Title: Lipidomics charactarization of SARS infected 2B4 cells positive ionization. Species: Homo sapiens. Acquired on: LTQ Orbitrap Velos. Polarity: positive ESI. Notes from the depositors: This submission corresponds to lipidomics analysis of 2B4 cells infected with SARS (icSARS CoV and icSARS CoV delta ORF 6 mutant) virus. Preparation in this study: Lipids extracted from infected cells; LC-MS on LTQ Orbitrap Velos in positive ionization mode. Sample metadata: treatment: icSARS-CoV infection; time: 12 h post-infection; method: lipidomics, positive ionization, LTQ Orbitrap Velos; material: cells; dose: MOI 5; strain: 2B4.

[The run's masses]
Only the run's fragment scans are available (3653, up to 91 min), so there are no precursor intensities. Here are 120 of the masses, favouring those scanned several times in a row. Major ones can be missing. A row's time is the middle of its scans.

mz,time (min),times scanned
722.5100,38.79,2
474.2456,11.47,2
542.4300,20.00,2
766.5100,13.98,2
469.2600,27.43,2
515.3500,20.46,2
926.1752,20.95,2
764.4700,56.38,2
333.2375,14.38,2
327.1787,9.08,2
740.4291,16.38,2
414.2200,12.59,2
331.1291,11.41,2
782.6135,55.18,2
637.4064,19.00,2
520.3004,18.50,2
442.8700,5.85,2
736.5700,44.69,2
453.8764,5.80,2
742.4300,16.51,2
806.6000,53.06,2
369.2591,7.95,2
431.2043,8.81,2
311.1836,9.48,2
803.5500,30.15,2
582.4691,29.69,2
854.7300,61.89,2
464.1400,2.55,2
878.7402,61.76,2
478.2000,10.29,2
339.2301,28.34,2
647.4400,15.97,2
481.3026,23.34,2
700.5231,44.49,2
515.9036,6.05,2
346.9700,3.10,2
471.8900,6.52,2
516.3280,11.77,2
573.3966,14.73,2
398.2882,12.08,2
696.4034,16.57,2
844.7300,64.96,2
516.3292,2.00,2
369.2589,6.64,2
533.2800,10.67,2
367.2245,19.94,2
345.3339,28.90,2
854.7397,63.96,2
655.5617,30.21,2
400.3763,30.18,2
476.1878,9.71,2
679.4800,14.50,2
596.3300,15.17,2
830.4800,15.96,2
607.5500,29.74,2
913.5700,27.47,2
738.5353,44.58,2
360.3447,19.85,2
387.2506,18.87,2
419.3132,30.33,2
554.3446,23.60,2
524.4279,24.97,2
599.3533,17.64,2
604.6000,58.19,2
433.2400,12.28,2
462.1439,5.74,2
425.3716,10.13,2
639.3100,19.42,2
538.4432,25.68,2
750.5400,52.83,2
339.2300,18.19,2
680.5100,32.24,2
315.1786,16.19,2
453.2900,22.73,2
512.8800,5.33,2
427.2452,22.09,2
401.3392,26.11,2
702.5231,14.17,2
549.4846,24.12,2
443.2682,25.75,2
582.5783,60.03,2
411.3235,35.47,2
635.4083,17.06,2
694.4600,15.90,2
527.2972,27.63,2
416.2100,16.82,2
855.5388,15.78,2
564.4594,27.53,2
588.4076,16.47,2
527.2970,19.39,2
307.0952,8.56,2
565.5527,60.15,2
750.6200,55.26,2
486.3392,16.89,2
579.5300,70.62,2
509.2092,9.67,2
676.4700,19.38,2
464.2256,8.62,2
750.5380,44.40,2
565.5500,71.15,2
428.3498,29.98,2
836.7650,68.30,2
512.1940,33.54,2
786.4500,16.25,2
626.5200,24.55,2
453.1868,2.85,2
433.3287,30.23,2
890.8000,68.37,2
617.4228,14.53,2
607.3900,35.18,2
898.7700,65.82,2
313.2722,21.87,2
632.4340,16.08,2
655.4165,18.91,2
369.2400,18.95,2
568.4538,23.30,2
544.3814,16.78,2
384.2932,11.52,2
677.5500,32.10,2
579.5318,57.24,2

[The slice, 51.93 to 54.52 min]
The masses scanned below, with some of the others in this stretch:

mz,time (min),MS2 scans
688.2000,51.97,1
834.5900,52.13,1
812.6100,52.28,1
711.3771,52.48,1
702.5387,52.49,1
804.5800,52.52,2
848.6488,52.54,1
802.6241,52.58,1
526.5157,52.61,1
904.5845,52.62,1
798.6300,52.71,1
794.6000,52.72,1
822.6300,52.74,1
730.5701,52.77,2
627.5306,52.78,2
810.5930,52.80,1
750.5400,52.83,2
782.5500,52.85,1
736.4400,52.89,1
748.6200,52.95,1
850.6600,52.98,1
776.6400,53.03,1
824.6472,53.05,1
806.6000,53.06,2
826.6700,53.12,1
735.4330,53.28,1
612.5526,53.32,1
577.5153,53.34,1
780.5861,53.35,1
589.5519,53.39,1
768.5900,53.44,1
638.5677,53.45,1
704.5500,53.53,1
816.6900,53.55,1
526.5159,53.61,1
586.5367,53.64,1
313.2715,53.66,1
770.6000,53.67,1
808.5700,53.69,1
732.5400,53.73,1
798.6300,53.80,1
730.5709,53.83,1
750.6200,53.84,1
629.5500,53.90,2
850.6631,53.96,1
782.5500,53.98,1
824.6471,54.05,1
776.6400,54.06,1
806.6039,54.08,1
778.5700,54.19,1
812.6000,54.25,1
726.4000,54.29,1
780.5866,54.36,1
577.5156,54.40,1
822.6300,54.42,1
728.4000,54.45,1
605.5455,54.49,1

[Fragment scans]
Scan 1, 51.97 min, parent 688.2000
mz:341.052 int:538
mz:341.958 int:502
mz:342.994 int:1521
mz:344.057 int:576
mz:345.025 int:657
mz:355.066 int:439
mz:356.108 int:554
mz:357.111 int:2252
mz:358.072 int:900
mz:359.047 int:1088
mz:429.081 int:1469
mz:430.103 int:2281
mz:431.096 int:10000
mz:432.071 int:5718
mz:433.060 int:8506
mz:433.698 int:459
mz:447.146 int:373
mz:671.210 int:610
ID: Ranked ion formulas (unconfirmed): C33H38NO13S+, score 0.08. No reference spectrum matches.

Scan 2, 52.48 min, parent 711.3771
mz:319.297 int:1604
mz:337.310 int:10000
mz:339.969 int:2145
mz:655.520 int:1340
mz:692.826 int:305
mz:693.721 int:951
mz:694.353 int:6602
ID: Mass differences fit NH3 to 694.353. Ranked ion formulas (unconfirmed): C34H55N4O12+, score 0.34. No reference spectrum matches.

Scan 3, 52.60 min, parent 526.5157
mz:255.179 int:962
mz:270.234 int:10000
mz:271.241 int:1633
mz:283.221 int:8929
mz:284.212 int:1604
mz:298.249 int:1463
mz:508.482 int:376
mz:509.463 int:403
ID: Ion formula C33H68NO3+; adduct and structure open. This scan alone may not settle the call.

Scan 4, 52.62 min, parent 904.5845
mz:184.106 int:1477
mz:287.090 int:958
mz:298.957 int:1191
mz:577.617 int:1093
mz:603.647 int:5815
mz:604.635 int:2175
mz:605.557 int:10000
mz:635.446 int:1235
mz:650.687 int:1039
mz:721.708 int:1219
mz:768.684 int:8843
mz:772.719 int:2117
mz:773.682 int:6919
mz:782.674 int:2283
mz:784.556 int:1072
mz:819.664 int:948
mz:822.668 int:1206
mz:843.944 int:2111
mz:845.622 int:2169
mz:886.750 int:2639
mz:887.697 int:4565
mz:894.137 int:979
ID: Ion formula probably C47H87NO13P+. Some main peaks are unassigned, so the spectrum may be mixed.

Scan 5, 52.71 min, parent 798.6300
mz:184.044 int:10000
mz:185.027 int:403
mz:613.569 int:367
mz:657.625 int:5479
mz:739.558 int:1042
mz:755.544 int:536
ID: Ion formula probably C46H89NO7P+. This scan alone may not settle the call.

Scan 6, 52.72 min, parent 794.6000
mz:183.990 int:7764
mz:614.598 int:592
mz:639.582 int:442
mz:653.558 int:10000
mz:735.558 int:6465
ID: Ion formula probably C46H85NO7P+. Confidence 0.60.
Peak formulas, by exact mass:
653.558 C40H78O4P+ loss of C6H7NO3
639.582 C40H80O3P+ loss of C6H5NO4
183.990 C7H5O4P+•

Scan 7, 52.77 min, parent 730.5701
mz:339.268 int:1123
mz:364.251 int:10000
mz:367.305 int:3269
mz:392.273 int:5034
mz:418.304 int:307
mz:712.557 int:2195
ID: Ion formula probably C41H81NO7P+. This scan alone may not settle the call. Confidence 0.70.
Peak formulas, by exact mass:
339.268 C24H35O+

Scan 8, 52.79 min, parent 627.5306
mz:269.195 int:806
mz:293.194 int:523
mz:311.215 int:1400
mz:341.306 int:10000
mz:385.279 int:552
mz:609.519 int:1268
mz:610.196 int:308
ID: Ion formula C41H71O4+; adduct and structure open. This scan alone may not settle the call.

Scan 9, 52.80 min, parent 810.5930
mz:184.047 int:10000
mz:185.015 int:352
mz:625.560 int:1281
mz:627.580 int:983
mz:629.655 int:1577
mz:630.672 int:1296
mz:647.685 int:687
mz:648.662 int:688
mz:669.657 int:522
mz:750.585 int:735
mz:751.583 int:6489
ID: Ion formula probably C46H85NO8P+. This scan alone may not settle the call. Some main peaks are unassigned, so the spectrum may be mixed.

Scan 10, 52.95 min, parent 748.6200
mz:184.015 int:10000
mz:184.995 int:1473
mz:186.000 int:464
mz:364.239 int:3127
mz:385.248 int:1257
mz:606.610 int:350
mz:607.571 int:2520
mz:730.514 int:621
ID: Ion formula probably C42H87NO7P+. This scan alone may not settle the call. Confidence 0.55.
Peak formulas, by exact mass:
385.248 C21H38O4P+
184.015 C7H7NO3P+

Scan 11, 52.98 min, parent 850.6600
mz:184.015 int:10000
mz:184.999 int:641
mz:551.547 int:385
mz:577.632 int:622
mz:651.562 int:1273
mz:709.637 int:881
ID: A weak lead: PC 42:3, C50H94NO8P, [M+H-H2O]+. This scan alone may not settle the call. Confidence 0.63.
Peak formulas, by exact mass:
184.999 C7H6O4P+
184.015 C7H7NO3P+

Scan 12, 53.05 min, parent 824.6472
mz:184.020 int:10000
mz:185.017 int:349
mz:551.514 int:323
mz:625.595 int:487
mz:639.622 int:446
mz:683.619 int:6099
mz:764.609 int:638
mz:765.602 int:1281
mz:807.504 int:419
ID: Ion formula probably C48H91NO7P+. This scan alone may not settle the call. Some main peaks are unassigned, so the spectrum may be mixed.

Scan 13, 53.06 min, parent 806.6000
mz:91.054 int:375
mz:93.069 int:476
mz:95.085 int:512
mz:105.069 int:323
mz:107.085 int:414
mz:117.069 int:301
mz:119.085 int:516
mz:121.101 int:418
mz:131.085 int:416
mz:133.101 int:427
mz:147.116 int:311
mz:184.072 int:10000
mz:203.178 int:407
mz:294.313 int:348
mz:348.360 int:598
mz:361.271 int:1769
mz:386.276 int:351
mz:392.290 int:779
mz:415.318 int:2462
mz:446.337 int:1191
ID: Ion formula probably C47H85NO7P+. Confidence 0.69.
Peak formulas, by exact mass:
446.337 C24H49NO4P+
415.318 C27H43O3+
392.290 C20H43NO4P+
361.271 C23H37O3+
348.360 C24H46N+
203.178 C15H23+
184.072 C5H15NO4P+
133.101 C10H13+
131.085 C10H11+
121.101 C9H13+
119.085 C9H11+
107.085 C8H11+
95.085 C7H11+
93.069 C7H9+

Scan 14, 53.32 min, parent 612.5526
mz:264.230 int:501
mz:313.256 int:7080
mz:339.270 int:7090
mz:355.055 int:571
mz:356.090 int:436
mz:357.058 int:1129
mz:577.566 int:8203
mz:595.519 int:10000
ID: Ion formula C37H74NO5+; adduct and structure open. This scan alone may not settle the call. Some main peaks are unassigned, so the spectrum may be mixed.

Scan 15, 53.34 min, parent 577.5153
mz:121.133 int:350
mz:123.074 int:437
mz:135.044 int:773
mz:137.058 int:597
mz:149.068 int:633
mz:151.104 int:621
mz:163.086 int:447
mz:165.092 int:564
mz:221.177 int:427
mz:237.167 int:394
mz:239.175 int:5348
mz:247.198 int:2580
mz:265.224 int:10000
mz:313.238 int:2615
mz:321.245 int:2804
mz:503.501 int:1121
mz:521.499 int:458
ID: Ion formula C37H69O4+; adduct and structure open. This scan alone may not settle the call.

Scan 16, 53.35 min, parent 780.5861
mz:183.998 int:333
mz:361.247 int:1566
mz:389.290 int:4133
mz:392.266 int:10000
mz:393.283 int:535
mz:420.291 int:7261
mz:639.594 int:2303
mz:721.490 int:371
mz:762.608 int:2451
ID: Ion formula probably C45H83NO7P+. Confidence 0.85. Likely class: Glycerophospholipids. This scan alone may not settle the call.
Peak formulas, by exact mass:
389.290 C24H39NO3+•
361.247 C19H38O4P+

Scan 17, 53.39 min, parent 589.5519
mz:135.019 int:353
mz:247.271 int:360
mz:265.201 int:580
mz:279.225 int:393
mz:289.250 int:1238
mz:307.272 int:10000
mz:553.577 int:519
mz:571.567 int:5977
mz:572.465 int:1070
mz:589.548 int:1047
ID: Ion formula C39H73O3+; adduct and structure open. This scan alone may not settle the call. Some main peaks are unassigned, so the spectrum may be mixed.

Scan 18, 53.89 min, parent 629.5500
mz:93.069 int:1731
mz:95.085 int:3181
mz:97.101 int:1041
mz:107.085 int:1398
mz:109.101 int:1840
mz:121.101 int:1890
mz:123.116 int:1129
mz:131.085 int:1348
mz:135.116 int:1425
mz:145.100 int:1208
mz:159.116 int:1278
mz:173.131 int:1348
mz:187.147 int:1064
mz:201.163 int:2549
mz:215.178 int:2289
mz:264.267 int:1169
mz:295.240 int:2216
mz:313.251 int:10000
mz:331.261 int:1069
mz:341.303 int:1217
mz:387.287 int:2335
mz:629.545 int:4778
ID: Ion formula C41H73O4+; adduct and structure open. Confidence 1.00. Likely class: Glycerolipids.
Peak formulas, by exact mass:
629.545 C41H73O4+ precursor
387.287 C25H39O3+
341.303 C21H41O3+
331.261 C22H35O2+
313.251 C22H33O+
295.240 C22H31+
215.178 C16H23+
201.163 C15H21+
187.147 C14H19+
173.131 C13H17+
159.116 C12H15+
145.100 C11H13+
135.116 C10H15+
131.085 C10H11+
123.116 C9H15+
121.101 C9H13+
109.101 C8H13+
107.085 C8H11+
97.101 C7H13+
95.085 C7H11+
93.069 C7H9+

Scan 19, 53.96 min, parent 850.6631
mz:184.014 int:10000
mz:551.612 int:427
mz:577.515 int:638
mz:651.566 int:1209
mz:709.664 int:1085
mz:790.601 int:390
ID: A weak lead: PC 42:3, C50H94NO8P, [M+H-H2O]+. This scan alone may not settle the call. Confidence 0.66.
Peak formulas, by exact mass:
577.515 C37H69O4+
551.612 C38H79O+

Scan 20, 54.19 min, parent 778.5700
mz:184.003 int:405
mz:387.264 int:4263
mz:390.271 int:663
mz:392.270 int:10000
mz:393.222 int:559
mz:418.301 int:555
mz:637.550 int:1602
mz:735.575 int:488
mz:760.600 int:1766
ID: Probably PE O-40:6, C45H80NO7P, as [M+H]+. This scan alone may not settle the call. Confidence 0.77.
Peak formulas, by exact mass:
387.264 C21H40O4P+

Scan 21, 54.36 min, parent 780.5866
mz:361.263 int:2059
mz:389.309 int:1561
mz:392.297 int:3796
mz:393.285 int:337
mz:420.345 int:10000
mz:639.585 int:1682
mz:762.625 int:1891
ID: Likely formula C45H82NO7P ([M+H]+, ion C45H83NO7P+). Confidence 0.74. Likely class: Glycerophospholipids. This scan alone may not settle the call.
Peak formulas, by exact mass:
420.345 C26H46NO3+

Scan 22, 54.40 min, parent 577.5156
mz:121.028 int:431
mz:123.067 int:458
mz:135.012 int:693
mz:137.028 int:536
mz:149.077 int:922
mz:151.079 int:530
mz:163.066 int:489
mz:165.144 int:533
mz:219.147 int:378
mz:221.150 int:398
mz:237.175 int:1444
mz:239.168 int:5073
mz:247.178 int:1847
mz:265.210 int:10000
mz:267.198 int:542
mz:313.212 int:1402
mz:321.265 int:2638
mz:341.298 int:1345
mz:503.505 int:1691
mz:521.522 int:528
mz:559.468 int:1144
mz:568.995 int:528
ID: Ion formula C37H69O4+; adduct and structure open. This scan alone may not settle the call.

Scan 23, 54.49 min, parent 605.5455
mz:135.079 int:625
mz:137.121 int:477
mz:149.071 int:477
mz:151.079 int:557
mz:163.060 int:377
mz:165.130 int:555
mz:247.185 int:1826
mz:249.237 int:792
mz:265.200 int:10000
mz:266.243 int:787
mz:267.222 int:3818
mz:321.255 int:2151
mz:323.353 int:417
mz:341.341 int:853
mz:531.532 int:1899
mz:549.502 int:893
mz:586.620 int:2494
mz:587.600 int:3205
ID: Ion formula probably C39H73O4+. This scan alone may not settle the call.

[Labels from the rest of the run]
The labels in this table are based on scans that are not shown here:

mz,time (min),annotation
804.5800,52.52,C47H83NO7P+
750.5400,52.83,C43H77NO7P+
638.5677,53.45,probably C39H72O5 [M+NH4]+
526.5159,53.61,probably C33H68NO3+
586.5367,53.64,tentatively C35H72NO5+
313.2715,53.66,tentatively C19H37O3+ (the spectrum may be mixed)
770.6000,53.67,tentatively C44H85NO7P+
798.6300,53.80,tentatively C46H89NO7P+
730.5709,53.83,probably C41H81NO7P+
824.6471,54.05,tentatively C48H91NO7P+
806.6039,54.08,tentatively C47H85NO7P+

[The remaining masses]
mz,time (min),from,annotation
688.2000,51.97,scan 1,not assigned
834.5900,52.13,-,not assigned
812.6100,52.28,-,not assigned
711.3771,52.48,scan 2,not assigned
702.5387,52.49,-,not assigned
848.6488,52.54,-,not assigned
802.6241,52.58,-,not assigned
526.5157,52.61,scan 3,probably C33H68NO3+
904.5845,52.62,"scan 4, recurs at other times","tentatively C47H87NO13P+ (the spectrum may be mixed) (perhaps background, or a peak's tail)"
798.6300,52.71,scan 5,tentatively C46H89NO7P+
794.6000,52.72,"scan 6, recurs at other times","tentatively C46H85NO7P+ (perhaps background, or a peak's tail)"
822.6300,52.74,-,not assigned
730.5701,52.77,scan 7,tentatively C41H81NO7P+
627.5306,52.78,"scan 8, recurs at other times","probably C41H71O4+ (perhaps background, or a peak's tail)"
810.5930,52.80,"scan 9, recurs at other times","tentatively C46H85NO8P+ (the spectrum may be mixed) (perhaps background, or a peak's tail)"
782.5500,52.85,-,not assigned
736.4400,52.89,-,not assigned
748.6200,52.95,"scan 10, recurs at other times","tentatively C42H87NO7P+ (perhaps background, or a peak's tail)"
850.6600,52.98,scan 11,"tentatively PC 42:3, C50H94NO8P [M+H-H2O]+"
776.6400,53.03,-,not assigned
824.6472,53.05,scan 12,tentatively C48H91NO7P+ (the spectrum may be mixed)
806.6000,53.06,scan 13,tentatively C47H85NO7P+
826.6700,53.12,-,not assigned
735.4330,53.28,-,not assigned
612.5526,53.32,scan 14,probably C37H74NO5+ (the spectrum may be mixed)
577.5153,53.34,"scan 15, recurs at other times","probably C37H69O4+ (perhaps background, or a peak's tail)"
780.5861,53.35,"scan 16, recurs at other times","tentatively C45H83NO7P+ (perhaps background, or a peak's tail)"
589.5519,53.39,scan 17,probably C39H73O3+ (the spectrum may be mixed)
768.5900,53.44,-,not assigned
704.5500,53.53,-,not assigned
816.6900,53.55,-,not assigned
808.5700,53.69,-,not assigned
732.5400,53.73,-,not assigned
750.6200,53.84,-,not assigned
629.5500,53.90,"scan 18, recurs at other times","C41H73O4+ (perhaps background, or a peak's tail)"
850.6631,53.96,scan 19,"tentatively PC 42:3, C50H94NO8P [M+H-H2O]+"
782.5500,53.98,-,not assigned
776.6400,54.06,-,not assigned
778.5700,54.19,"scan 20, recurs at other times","likely PE O-40:6, C45H80NO7P [M+H]+ (perhaps background, or a peak's tail)"
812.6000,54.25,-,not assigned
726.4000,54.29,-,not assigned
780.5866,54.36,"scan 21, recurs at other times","probably C45H82NO7P [M+H]+ (perhaps background, or a peak's tail)"
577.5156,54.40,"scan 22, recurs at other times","probably C37H69O4+ (perhaps background, or a peak's tail)"
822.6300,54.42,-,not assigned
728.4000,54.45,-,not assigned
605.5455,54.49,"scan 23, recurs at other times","tentatively C39H73O4+ (perhaps background, or a peak's tail)"